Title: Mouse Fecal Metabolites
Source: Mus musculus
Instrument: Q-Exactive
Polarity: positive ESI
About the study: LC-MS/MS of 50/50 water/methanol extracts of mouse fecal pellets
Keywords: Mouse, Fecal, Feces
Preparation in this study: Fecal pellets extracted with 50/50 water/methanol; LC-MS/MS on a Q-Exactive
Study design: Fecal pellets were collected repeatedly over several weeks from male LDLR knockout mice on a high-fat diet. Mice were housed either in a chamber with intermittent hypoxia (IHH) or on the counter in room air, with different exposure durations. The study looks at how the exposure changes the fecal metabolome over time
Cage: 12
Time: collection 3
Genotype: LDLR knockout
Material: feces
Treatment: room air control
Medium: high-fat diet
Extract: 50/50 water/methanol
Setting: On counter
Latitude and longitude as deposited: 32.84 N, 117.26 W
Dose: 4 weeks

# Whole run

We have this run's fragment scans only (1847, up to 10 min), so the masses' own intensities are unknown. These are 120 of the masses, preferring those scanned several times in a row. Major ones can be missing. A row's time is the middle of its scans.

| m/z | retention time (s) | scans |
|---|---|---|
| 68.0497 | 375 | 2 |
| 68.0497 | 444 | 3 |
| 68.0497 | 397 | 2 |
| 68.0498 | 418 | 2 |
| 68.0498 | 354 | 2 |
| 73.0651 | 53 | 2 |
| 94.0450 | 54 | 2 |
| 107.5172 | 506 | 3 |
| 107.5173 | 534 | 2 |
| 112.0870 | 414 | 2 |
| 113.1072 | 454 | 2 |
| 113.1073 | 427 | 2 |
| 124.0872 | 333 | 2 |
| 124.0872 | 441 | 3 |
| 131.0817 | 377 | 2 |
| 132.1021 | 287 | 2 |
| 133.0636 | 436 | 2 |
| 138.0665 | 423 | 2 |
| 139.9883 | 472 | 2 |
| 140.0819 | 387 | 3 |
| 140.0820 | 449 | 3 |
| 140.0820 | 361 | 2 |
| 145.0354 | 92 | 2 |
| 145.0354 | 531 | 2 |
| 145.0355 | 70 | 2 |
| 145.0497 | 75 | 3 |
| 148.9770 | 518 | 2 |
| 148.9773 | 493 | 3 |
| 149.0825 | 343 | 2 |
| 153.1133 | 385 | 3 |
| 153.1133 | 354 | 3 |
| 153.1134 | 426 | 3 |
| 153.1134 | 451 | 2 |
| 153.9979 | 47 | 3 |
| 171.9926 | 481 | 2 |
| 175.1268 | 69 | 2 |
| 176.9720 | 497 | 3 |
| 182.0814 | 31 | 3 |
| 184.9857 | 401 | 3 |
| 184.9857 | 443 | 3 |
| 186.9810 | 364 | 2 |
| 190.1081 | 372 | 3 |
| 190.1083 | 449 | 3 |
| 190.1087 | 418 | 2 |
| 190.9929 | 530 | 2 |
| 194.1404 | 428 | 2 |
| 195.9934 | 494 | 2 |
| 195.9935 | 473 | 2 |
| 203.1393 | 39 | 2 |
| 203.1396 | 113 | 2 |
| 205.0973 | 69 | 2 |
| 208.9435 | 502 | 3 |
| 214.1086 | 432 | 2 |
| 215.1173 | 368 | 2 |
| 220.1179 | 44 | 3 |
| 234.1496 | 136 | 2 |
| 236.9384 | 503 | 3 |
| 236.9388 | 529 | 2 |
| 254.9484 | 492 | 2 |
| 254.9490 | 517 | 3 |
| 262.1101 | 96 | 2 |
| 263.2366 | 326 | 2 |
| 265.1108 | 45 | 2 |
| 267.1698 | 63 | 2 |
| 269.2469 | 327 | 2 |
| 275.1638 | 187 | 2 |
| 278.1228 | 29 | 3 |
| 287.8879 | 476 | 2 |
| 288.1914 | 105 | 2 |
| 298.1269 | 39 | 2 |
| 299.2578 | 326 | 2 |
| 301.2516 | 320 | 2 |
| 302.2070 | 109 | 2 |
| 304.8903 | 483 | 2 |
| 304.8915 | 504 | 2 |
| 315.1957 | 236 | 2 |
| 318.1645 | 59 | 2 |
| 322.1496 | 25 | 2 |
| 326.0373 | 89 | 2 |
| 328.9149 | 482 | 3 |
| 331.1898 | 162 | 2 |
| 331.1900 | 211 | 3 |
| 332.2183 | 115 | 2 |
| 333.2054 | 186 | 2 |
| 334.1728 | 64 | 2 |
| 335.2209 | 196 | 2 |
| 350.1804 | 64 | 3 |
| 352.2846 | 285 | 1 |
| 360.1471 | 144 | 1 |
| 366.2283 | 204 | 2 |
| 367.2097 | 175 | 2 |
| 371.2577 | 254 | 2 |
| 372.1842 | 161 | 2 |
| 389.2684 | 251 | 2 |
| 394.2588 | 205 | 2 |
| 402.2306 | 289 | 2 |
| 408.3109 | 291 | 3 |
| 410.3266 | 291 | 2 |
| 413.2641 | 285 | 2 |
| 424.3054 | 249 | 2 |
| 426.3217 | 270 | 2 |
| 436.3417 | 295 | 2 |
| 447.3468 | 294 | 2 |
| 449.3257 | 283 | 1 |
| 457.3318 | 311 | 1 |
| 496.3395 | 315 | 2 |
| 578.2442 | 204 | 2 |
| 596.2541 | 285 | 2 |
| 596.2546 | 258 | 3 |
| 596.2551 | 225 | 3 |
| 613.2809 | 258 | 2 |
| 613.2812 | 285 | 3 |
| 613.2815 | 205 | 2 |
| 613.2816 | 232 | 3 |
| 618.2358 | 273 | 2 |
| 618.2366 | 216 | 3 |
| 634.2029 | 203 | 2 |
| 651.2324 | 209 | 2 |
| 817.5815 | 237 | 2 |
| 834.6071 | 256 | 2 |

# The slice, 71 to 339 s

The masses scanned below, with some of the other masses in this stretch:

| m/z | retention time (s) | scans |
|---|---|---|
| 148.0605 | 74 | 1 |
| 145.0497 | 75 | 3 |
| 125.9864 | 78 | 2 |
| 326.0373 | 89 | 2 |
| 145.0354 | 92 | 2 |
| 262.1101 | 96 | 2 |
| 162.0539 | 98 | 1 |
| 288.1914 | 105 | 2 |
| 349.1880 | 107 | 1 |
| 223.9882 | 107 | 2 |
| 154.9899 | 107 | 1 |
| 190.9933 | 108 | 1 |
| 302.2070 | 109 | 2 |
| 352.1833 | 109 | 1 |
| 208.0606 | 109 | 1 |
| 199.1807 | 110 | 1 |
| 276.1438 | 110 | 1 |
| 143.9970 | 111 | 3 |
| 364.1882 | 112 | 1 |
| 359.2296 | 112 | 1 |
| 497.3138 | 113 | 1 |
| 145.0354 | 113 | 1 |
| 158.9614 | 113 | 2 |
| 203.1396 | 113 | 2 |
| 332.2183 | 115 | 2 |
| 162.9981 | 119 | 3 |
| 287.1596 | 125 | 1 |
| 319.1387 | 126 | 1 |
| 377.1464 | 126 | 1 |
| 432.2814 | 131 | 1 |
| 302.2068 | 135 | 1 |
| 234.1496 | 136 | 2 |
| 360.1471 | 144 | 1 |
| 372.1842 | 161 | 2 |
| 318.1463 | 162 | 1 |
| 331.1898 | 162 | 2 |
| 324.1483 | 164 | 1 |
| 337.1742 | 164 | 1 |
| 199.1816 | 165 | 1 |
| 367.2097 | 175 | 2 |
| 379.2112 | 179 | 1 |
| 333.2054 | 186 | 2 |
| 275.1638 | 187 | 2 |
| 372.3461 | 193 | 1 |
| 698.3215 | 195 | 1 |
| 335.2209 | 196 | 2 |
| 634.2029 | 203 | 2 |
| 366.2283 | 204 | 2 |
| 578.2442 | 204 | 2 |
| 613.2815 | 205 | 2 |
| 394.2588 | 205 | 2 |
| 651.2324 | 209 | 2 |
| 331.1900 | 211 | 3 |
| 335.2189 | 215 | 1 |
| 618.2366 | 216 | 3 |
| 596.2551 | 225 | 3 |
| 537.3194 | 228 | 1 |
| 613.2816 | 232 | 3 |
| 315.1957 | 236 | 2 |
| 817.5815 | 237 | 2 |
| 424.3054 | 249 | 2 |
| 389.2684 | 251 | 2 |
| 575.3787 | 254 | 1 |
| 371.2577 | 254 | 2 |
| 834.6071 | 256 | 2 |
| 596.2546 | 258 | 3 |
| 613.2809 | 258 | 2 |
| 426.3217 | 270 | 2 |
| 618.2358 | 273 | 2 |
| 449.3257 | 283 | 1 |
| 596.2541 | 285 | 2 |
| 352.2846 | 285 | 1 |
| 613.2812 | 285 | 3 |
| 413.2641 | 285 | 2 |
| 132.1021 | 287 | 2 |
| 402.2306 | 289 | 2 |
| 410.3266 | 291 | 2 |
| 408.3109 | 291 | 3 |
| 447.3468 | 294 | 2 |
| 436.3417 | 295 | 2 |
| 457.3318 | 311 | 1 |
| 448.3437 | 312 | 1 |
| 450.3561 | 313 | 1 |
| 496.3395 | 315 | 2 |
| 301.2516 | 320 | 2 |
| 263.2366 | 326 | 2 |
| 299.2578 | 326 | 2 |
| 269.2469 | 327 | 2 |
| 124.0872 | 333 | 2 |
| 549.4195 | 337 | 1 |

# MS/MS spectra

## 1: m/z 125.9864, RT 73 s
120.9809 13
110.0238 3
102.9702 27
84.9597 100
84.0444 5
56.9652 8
Reads as calcium adduct ion (CaC3H4NO2+). (p = 0.65)

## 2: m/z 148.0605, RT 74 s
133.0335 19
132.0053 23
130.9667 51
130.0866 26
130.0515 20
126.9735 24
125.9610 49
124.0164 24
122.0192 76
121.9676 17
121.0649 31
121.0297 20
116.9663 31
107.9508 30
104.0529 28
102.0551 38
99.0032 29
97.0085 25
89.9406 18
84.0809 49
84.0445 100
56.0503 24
The ion is C5H10NO4+. Some main peaks are unassigned, so the spectrum may be mixed.

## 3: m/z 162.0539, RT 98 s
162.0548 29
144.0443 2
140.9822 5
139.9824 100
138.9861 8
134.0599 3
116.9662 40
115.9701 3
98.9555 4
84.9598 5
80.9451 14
Best ion formula, uncertain: C9H8NO2+. This scan alone may not settle the call. Some main peaks are unassigned, so the spectrum may be mixed.

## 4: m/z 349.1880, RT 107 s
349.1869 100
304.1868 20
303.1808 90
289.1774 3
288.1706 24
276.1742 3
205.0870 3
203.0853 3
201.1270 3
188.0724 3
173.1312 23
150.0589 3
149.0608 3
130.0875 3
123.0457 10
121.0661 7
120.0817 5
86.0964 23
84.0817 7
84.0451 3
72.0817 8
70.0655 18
By mass alone: 120.0817 C8H10N+, 86.0964 C5H12N+, 84.0817 C5H10N+, 72.0817 C4H10N+, 70.0655 C4H8N+. Ranked ion formulas (unconfirmed): C17H25N4O4+ 0.09. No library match.

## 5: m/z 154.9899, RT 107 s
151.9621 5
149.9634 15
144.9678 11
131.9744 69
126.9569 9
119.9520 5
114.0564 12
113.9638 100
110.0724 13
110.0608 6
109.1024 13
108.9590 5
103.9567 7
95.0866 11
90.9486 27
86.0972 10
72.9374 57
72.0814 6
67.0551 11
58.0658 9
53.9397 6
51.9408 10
Reads as inorganic or metal-containing ion. (p = 0.80)

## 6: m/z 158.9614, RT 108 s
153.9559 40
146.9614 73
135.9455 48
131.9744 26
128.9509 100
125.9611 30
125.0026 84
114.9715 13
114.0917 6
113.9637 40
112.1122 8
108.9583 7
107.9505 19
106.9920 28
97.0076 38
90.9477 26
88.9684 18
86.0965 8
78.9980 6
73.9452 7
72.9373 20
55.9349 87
Reads as salt cluster ion. (p = 0.80)

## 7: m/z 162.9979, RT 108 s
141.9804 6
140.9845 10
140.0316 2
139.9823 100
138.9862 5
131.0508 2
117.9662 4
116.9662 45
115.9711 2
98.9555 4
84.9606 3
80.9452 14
Reads as inorganic or metal-containing ion. (p = 0.80)

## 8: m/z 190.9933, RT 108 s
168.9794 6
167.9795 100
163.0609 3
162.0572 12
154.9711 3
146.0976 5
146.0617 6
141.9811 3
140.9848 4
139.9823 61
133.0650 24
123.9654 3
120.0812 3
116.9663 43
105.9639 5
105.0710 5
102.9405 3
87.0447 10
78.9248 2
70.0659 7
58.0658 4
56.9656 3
Reads as inorganic or metal-containing ion. (p = 0.80)

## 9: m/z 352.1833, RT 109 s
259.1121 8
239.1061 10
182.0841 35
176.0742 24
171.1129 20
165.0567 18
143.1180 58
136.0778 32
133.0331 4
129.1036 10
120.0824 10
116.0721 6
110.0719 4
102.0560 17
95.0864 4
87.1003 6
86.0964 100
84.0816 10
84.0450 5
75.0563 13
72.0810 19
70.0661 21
Best ion formula, uncertain: C17H26N3O5+. (p = 0.64).
Annotated peaks:
  70.0661 C4H8N+
  72.0810 C4H10N+
  75.0563 C2H7N2O+
  84.0450 C4H6NO+
  84.0816 C5H10N+
  86.0964 C5H12N+
  95.0864 C7H11+
  102.0560 C4H8NO2+
  143.1180 C7H15N2O+
  165.0567 C12H7N+•
  171.1129 C8H15N2O2+
  182.0841 C12H10N2+•
  239.1061 C16H15O2+
Structure candidates for C17H25N3O5 [M+H]+, most likely first:
  0.10 Gly-Leu-Tyr, CC(C)CC(NC(=O)CN)C(=O)NC(Cc1ccc(O)cc1)C(=O)O
  0.04 Gly-Ile-Tyr, CCC(C)C(NC(=O)CN)C(=O)NC(Cc1ccc(O)cc1)C(=O)O
  0.03 Ile-Gly-Tyr, CCC(C)C(N)C(=O)NCC(=O)NC(Cc1ccc(O)cc1)C(=O)O
  0.03 Leu-Gly-Tyr, CC(C)CC(N)C(=O)NCC(=O)NC(Cc1ccc(O)cc1)C(=O)O
  0.80 something else

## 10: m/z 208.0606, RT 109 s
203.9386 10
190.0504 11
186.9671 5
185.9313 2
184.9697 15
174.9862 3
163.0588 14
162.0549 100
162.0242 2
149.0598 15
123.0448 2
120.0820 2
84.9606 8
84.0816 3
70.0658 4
Ion C10H10NO4+, likely [M+H]+ of C10H9NO4; structure open. (p = 0.87).
Annotated peaks:
  149.0598 C9H9O2+ (CHNO2 lost)
  162.0549 C9H8NO2+ (CH2O2 lost)
  190.0504 C10H8NO3+ (H2O lost)

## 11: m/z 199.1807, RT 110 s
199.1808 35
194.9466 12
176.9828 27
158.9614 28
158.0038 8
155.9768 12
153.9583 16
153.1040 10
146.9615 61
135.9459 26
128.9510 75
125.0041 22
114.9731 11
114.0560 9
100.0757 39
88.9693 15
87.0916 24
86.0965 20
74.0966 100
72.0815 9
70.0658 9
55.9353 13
Ion C11H23N2O+, likely [M+H]+ of C11H22N2O; structure open. Some main peaks are unassigned, so the spectrum may be mixed.

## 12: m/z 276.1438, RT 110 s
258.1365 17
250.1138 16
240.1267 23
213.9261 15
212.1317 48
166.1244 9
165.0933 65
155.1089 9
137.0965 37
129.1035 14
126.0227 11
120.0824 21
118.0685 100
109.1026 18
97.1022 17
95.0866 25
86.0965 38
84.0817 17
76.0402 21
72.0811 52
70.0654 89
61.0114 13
The ion is C12H22NO6+. This scan alone may not settle the call.

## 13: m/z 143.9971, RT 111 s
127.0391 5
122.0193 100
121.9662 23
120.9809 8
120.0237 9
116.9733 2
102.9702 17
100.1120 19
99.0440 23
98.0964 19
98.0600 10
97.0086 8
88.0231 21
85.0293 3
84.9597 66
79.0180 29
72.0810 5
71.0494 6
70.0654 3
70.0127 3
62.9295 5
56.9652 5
Reads as inorganic or metal-containing ion. This scan alone may not settle the call. (p = 0.78)

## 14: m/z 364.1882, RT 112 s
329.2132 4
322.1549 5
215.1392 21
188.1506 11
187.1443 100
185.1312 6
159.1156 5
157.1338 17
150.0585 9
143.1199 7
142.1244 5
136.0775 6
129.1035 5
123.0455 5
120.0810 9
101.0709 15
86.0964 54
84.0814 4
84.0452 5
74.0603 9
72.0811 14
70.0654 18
[M+H]+ of C15H29N3O5S; a weak lead is Ile-Thr-Met, CCC(C)C(N)C(=O)NC(C(=O)NC(CCSC)C(=O)O)C(C)O or something close to it. (p = 0.51).
Annotated peaks:
  70.0654 C4H8N+
  72.0811 C4H10N+
  74.0603 C3H8NO+
  84.0452 C4H6NO+
  84.0814 C5H10N+
  86.0964 C5H12N+
  101.0709 C4H9N2O+
  120.0810 C8H10N+
  150.0585 C5H12NO2S+
  157.1338 C8H17N2O+
  185.1312 C14H17+
  187.1443 C9H19N2O2+
  215.1392 C10H19N2O3+

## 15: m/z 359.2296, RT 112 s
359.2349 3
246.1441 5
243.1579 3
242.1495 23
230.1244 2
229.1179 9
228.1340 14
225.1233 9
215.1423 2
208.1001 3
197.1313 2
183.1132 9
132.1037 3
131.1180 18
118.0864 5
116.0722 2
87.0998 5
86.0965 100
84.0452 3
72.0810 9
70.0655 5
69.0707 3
[M+H]+ of C16H30N4O5; a weak lead is Ile-Gln-Val, CCC(C)C(N)C(=O)NC(CCC(N)=O)C(=O)NC(C(=O)O)C(C)C or something close to it. (p = 0.52). Likely class: Carboxylic acids and derivatives.
Annotated peaks:
  70.0655 C4H8N+
  72.0810 C4H10N+
  86.0965 C5H12N+
  118.0864 C5H12NO2+
  131.1180 C6H15N2O+
  183.1132 C9H15N2O2+
  225.1233 C11H17N2O3+
  228.1340 C10H18N3O3+
  229.1179 C10H17N2O4+
  242.1495 C11H20N3O3+
  246.1441 C10H20N3O4+
Structure candidates for C16H30N4O5 [M+H]+, most likely first:
  0.38 Ile-Gln-Val, CCC(C)C(N)C(=O)NC(CCC(N)=O)C(=O)NC(C(=O)O)C(C)C
  0.11 Leu-Gln-Val, CC(C)CC(N)C(=O)NC(CCC(N)=O)C(=O)NC(C(=O)O)C(C)C
  0.51 something else

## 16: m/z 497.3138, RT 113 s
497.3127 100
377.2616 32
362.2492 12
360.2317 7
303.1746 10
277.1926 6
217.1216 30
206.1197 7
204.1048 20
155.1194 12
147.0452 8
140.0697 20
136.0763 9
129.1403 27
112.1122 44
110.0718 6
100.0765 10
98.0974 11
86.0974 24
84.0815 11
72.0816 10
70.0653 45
Ion C28H41N4O4+, likely [M+H]+ of C28H40N4O4; structure open. (p = 0.89).
Annotated peaks:
  70.0653 C4H8N+
  72.0816 C4H10N+
  84.0815 C5H10N+
  86.0974 C5H12N+
  98.0974 C6H12N+
  100.0765 C5H10NO+
  110.0718 C5H8N3+
  112.1122 C7H14N+
  136.0763 C8H10NO+
  140.0697 C7H10NO2+
  147.0452 C9H7O2+
  217.1216 C14H17O2+
  277.1926 C16H25N2O2+
  303.1746 C22H23O+
  360.2317 C25H30NO+
  362.2492 C25H32NO+
  377.2616 C25H33N2O+
  497.3127 C28H41N4O4+ precursor
Structure candidates for C28H40N4O4 [M+H]+, most likely first:
  0.20 O=C1CC(c2ccc(O)cc2)NCCCNCCCCN(C(=O)CCc2ccc(O)cc2)CCCN1 (in silico)
  0.80 something else

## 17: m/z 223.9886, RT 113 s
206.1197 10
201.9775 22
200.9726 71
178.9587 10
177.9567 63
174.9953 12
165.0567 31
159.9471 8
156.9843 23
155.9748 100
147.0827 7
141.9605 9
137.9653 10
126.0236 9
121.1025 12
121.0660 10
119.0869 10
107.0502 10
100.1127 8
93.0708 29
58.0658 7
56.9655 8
Reads as inorganic or metal-containing ion. (p = 0.80)

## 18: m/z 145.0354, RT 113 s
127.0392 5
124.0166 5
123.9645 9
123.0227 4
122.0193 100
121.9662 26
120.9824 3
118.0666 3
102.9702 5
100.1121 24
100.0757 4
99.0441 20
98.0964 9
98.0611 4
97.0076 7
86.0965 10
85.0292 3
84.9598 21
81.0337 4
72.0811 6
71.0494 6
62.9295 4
No formula scored well. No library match.

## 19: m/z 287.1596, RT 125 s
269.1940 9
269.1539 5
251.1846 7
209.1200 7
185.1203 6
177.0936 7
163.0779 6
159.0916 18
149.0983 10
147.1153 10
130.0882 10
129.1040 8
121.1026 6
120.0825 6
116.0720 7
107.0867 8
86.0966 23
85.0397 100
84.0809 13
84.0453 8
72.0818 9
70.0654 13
The ion is C13H23N2O5+. (p = 0.99).
Annotated peaks:
  70.0654 C4H8N+
  72.0818 C4H10N+
  84.0453 C4H6NO+
  84.0809 C5H10N+
  85.0397 C3H5N2O+
  86.0966 C5H12N+
  107.0867 C8H11+
  159.0916 C10H11N2+

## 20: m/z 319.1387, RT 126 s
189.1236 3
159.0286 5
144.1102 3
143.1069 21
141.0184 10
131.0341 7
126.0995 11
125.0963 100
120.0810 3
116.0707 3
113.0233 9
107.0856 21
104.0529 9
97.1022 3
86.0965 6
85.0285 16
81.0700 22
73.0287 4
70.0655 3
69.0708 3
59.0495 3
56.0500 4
The ion is C14H23O8+. (p = 0.99).
Annotated peaks:
  81.0700 C6H9+
  85.0285 C4H5O2+
  107.0856 C8H11+
  113.0233 C5H5O3+
  125.0963 C8H13O+
  131.0341 C5H7O4+
  141.0184 C6H5O4+
  143.1069 C8H15O2+
  159.0286 C6H7O5+

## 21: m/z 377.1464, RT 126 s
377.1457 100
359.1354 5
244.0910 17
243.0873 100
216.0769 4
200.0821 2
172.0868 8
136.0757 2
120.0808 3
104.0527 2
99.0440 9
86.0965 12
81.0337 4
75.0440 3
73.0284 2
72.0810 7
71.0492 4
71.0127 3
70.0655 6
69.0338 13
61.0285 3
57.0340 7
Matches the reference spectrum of Riboflavin. Formula C17H20N4O6, ion [M+H]+, structure OC(C(O)CO)C(O)Cn1c2nc(=O)nc(O)c-2nc2cc(C)c(C)cc21. Regioisomers cannot be ruled out by MS2.
Annotated peaks:
  57.0340 C3H5O+
  61.0285 C2H5O2+
  69.0338 C4H5O+
  71.0127 C3H3O2+
  71.0492 C4H7O+
  73.0284 C3H5O2+
  75.0440 C3H7O2+
  81.0337 C5H5O+
  99.0440 C5H7O2+
  172.0868 C10H10N3+
  200.0821 C11H10N3O+
  216.0769 C11H10N3O2+
  359.1354 C17H19N4O5+ (H2O lost)
  377.1457 C17H21N4O6+ precursor

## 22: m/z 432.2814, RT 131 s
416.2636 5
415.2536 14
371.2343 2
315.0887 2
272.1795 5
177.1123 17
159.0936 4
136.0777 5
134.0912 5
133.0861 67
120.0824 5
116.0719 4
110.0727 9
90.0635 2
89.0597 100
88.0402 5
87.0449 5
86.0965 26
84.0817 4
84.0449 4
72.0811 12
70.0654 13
The ion is C18H42NO10+. (p = 1.00).
Annotated peaks:
  87.0449 C4H7O2+
  89.0597 C4H9O2+
  133.0861 C6H13O3+
  177.1123 C8H17O4+
  415.2536 C18H39O10+ (NH3 lost)

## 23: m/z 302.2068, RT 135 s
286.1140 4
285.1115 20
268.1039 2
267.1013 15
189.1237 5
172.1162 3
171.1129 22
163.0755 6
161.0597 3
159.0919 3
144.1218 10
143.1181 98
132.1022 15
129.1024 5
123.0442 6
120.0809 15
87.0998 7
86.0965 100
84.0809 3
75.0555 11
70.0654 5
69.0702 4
Ion C14H28N3O4+, likely [M+H]+ of C14H27N3O4; structure open. (p = 0.96).
Annotated peaks:
  70.0654 C4H8N+
  75.0555 C2H7N2O+
  86.0965 C5H12N+
  120.0809 C8H10N+
  123.0442 C7H7O2+
  129.1024 C6H13N2O+
  132.1022 C6H14NO2+
  143.1181 C7H15N2O+
  163.0755 C10H11O2+
  171.1129 C8H15N2O2+
  189.1237 C8H17N2O3+
Structure candidates for C14H27N3O4 [M+H]+, most likely first:
  0.17 Gly-Ile-Ile, CCC(C)C(NC(=O)C(NC(=O)CN)C(C)CC)C(=O)O
  0.05 Gly-Leu-Ile, CCC(C)C(NC(=O)C(CC(C)C)NC(=O)CN)C(=O)O
  0.04 Gly-Ile-Leu, CCC(C)C(NC(=O)CN)C(=O)NC(CC(C)C)C(=O)O
  0.74 something else

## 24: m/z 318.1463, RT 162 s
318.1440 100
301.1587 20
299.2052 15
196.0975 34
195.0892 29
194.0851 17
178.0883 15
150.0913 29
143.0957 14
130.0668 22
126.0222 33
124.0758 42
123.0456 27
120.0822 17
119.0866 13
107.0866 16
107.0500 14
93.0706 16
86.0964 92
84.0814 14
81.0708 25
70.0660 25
By mass alone: 119.0866 C9H11+, 107.0866 C8H11+, 107.0500 C7H7O+, 93.0706 C7H9+, 86.0964 C5H12N+, 84.0814 C5H10N+, 81.0708 C6H9+, 70.0660 C4H8N+. No formula scored well. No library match.

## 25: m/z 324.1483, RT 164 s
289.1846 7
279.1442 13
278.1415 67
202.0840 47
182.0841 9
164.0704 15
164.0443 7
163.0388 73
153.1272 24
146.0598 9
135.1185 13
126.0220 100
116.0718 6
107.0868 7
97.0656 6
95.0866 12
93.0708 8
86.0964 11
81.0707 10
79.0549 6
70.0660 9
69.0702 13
Ion C13H26NO6S+, likely [M+H]+ of C13H25NO6S; structure open. (p = 0.85). Likely class: Fatty Acyls.
Annotated peaks:
  69.0702 C5H9+
  70.0660 C4H8N+
  79.0549 C6H7+
  81.0707 C6H9+
  86.0964 C5H12N+
  93.0708 C7H9+
  95.0866 C7H11+
  97.0656 C6H9O+
  107.0868 C8H11+
  116.0718 C5H10NO2+
  126.0220 C2H8NO3S+
  146.0598 C9H8NO+
  153.1272 C10H17O+
  163.0388 C9H7O3+
  164.0704 C9H10NO2+
  182.0841 C6H16NO3S+
  278.1415 C12H24NO4S+ (CH2O2 lost)
Structure candidates for C13H25NO6S [M+H]+, most likely first:
  0.16 O=C(O)CCCCCCCCCC(=O)NCCS(=O)(=O)O (in silico)
  0.84 something else

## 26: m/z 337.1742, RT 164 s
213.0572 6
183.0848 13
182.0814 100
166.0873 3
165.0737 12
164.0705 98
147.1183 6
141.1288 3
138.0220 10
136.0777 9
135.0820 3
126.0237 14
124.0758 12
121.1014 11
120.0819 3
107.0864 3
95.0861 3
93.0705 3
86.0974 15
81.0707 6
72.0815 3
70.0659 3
Ion C17H25N2O5+, likely [M+H]+ of C17H24N2O5; structure open. This scan alone may not settle the call. (p = 0.78).
Annotated peaks:
  81.0707 C6H9+
  86.0974 C5H12N+
  121.1014 C9H13+
  124.0758 C7H10NO+
  164.0705 C9H10NO2+
  182.0814 C9H12NO3+

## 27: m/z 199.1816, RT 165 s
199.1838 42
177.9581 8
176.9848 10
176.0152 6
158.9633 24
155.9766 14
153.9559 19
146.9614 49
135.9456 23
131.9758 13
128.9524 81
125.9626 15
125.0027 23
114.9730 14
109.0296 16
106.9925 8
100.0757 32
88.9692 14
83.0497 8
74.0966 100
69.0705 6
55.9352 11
Ion C11H23N2O+, likely [M+H]+ of C11H22N2O; structure open. Some main peaks are unassigned, so the spectrum may be mixed.

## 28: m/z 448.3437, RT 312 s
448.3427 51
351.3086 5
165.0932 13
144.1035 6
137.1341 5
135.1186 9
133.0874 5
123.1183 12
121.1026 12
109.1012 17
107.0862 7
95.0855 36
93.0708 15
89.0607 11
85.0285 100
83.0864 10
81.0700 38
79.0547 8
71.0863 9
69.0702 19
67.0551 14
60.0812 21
Level 3: C27H45NO4 | [M+H]+ | CAR 20:4 or isomer. Belongs to acylcarnitine.
Annotated peaks:
  60.0812 C3H10N+
  67.0551 C5H7+
  69.0702 C5H9+
  79.0547 C6H7+
  81.0700 C6H9+
  83.0864 C6H11+
  85.0285 C4H5O2+
  93.0708 C7H9+
  95.0855 C7H11+
  107.0862 C8H11+
  109.1012 C8H13+
  448.3427 C27H46NO4+ precursor

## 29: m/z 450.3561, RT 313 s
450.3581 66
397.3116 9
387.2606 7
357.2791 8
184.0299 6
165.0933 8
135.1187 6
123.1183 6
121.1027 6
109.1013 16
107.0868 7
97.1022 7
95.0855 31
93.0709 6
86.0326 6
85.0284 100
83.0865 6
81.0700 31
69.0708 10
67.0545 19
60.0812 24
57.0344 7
The ion is C27H48NO4+. (p = 1.00). Likely class: Fatty Acyls.
Annotated peaks:
  57.0344 C3H5O+
  60.0812 C3H10N+
  67.0545 C5H7+
  69.0708 C5H9+
  81.0700 C6H9+
  83.0865 C6H11+
  85.0284 C4H5O2+
  93.0709 C7H9+
  95.0855 C7H11+
  97.1022 C7H13+
  107.0868 C8H11+
  109.1013 C8H13+
  357.2791 C24H37O2+
  397.3116 C27H41O2+ (2 H2O + NH3 lost)
  450.3581 C27H48NO4+ precursor

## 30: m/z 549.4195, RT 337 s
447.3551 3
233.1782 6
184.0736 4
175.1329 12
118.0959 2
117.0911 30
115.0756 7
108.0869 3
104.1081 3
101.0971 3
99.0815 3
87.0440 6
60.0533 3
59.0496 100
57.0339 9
By mass alone: 87.0440 C4H7O2+, 59.0496 C3H7O+, 57.0339 C3H5O+. No formula scored well. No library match.

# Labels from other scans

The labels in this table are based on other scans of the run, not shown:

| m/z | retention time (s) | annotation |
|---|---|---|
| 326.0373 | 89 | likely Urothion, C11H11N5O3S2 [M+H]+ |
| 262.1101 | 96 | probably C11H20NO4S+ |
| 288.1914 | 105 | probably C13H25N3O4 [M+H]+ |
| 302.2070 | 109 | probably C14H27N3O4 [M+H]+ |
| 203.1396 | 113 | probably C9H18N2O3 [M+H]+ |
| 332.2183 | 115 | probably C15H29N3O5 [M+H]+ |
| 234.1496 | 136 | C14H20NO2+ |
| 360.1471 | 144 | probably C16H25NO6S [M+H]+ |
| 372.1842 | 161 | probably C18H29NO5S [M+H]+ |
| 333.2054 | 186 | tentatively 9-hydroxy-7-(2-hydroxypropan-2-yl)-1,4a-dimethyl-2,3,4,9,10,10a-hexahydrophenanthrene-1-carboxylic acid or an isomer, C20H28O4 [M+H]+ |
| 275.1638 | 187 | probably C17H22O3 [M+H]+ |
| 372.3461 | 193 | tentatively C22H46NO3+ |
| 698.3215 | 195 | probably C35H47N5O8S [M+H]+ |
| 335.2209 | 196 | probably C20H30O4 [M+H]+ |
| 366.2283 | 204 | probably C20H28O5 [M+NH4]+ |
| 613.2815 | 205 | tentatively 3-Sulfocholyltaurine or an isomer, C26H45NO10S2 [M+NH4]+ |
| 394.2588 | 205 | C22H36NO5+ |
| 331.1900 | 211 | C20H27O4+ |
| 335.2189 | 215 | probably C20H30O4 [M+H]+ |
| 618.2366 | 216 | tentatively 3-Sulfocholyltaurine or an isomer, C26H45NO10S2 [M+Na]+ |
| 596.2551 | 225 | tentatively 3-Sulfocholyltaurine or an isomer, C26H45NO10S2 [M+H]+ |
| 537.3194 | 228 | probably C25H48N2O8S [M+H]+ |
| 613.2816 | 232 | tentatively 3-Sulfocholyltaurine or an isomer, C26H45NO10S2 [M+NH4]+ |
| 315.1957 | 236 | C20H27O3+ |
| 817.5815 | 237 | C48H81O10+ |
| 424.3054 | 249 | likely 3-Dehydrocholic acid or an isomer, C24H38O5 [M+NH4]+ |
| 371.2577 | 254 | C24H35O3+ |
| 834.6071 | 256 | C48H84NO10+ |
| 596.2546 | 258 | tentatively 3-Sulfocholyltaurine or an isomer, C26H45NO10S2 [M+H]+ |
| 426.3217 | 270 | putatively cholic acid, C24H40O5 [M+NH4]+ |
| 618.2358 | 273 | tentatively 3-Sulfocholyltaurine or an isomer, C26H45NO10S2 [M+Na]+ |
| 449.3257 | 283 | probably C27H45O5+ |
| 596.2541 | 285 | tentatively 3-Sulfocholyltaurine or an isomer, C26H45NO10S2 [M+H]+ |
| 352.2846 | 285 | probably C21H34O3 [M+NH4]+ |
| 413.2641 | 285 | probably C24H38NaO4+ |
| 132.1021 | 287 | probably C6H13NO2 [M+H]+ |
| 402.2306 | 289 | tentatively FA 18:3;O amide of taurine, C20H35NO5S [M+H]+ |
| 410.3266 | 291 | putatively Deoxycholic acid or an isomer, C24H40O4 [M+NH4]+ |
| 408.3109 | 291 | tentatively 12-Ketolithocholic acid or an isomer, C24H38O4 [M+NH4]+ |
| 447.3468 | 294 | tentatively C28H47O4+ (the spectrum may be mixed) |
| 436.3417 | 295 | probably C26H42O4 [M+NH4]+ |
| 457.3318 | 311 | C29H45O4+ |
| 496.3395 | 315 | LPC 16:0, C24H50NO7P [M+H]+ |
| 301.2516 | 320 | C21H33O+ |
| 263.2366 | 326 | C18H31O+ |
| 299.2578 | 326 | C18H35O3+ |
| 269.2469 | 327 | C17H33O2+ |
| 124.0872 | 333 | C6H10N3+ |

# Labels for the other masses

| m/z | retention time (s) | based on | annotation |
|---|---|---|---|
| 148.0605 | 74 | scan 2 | probably C5H10NO4+ (the spectrum may be mixed) |
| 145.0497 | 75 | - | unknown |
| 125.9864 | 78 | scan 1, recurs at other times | probably a calcium adduct ion (perhaps background, or a peak's tail) |
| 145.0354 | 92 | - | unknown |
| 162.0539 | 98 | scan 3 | tentatively C9H8NO2+ (the spectrum may be mixed) |
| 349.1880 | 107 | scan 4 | unknown |
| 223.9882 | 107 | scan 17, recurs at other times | probably an inorganic or metal-containing ion (perhaps background, or a peak's tail) |
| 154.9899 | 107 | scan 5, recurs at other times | probably an inorganic or metal-containing ion (perhaps background, or a peak's tail) |
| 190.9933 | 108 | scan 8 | probably an inorganic or metal-containing ion |
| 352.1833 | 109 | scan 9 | tentatively C17H26N3O5+ |
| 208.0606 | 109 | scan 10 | probably C10H9NO4 [M+H]+ |
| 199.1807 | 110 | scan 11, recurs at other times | probably C11H22N2O [M+H]+ (the spectrum may be mixed) (perhaps background, or a peak's tail) |
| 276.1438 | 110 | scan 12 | probably C12H22NO6+ |
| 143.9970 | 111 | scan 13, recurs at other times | probably an inorganic or metal-containing ion (perhaps background, or a peak's tail) |
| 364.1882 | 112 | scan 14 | tentatively Ile-Thr-Met or an isomer, C15H29N3O5S [M+H]+ |
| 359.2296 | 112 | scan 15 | tentatively Ile-Gln-Val or an isomer, C16H30N4O5 [M+H]+ |
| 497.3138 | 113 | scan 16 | probably C28H40N4O4 [M+H]+ |
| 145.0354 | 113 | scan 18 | unknown |
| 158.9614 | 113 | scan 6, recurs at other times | probably a salt cluster ion (perhaps background, or a peak's tail) |
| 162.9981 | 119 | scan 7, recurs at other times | probably an inorganic or metal-containing ion (perhaps background, or a peak's tail) |
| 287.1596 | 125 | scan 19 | C13H23N2O5+ |
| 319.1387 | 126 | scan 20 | C14H23O8+ |
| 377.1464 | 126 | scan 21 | putatively Riboflavin, C17H20N4O6 [M+H]+ |
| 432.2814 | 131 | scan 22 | C18H42NO10+ |
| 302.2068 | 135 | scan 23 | probably C14H27N3O4 [M+H]+ |
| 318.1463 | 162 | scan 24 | unknown |
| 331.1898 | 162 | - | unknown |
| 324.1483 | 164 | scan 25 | probably C13H25NO6S [M+H]+ |
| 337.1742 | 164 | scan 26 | probably C17H24N2O5 [M+H]+ |
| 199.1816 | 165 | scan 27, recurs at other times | probably C11H22N2O [M+H]+ (the spectrum may be mixed) (perhaps background, or a peak's tail) |
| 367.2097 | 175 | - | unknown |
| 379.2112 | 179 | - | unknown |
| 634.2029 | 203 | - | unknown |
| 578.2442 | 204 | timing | probably [M+H-H2O]+ of the molecule that gives 613.2815 (tentatively 3-Sulfocholyltaurine or an isomer) |
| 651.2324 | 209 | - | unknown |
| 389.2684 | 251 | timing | probably [M+H-H2O]+ of the molecule that gives 424.3054 (likely 3-Dehydrocholic acid or an isomer) |
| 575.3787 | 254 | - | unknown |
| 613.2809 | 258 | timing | probably [M+NH4]+ of the molecule that gives 596.2546 (tentatively 3-Sulfocholyltaurine or an isomer) |
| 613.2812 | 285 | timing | probably [M+NH4]+ of the molecule that gives 596.2541 (tentatively 3-Sulfocholyltaurine or an isomer) |
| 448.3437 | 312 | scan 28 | tentatively CAR 20:4 or an isomer, C27H45NO4 [M+H]+ |
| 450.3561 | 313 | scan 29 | C27H48NO4+ |
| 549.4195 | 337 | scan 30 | unknown |

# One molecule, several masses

- At 205 s, 2 masses probably come from one molecule, tentatively 3-Sulfocholyltaurine or an isomer (C26H45NO10S2): 613.2815 [M+NH4]+ and 578.2442 [M+H-H2O]+.
- At 249 s, 2 masses probably come from one molecule, likely 3-Dehydrocholic acid or an isomer (C24H38O5): 424.3054 [M+NH4]+ and 389.2684 [M+H-H2O]+.
- At 258 s, 2 masses probably come from one molecule, tentatively 3-Sulfocholyltaurine or an isomer (C26H45NO10S2): 596.2546 [M+H]+ and 613.2809 [M+NH4]+.
- At 285 s, 2 masses probably come from one molecule, tentatively 3-Sulfocholyltaurine or an isomer (C26H45NO10S2): 596.2541 [M+H]+ and 613.2812 [M+NH4]+.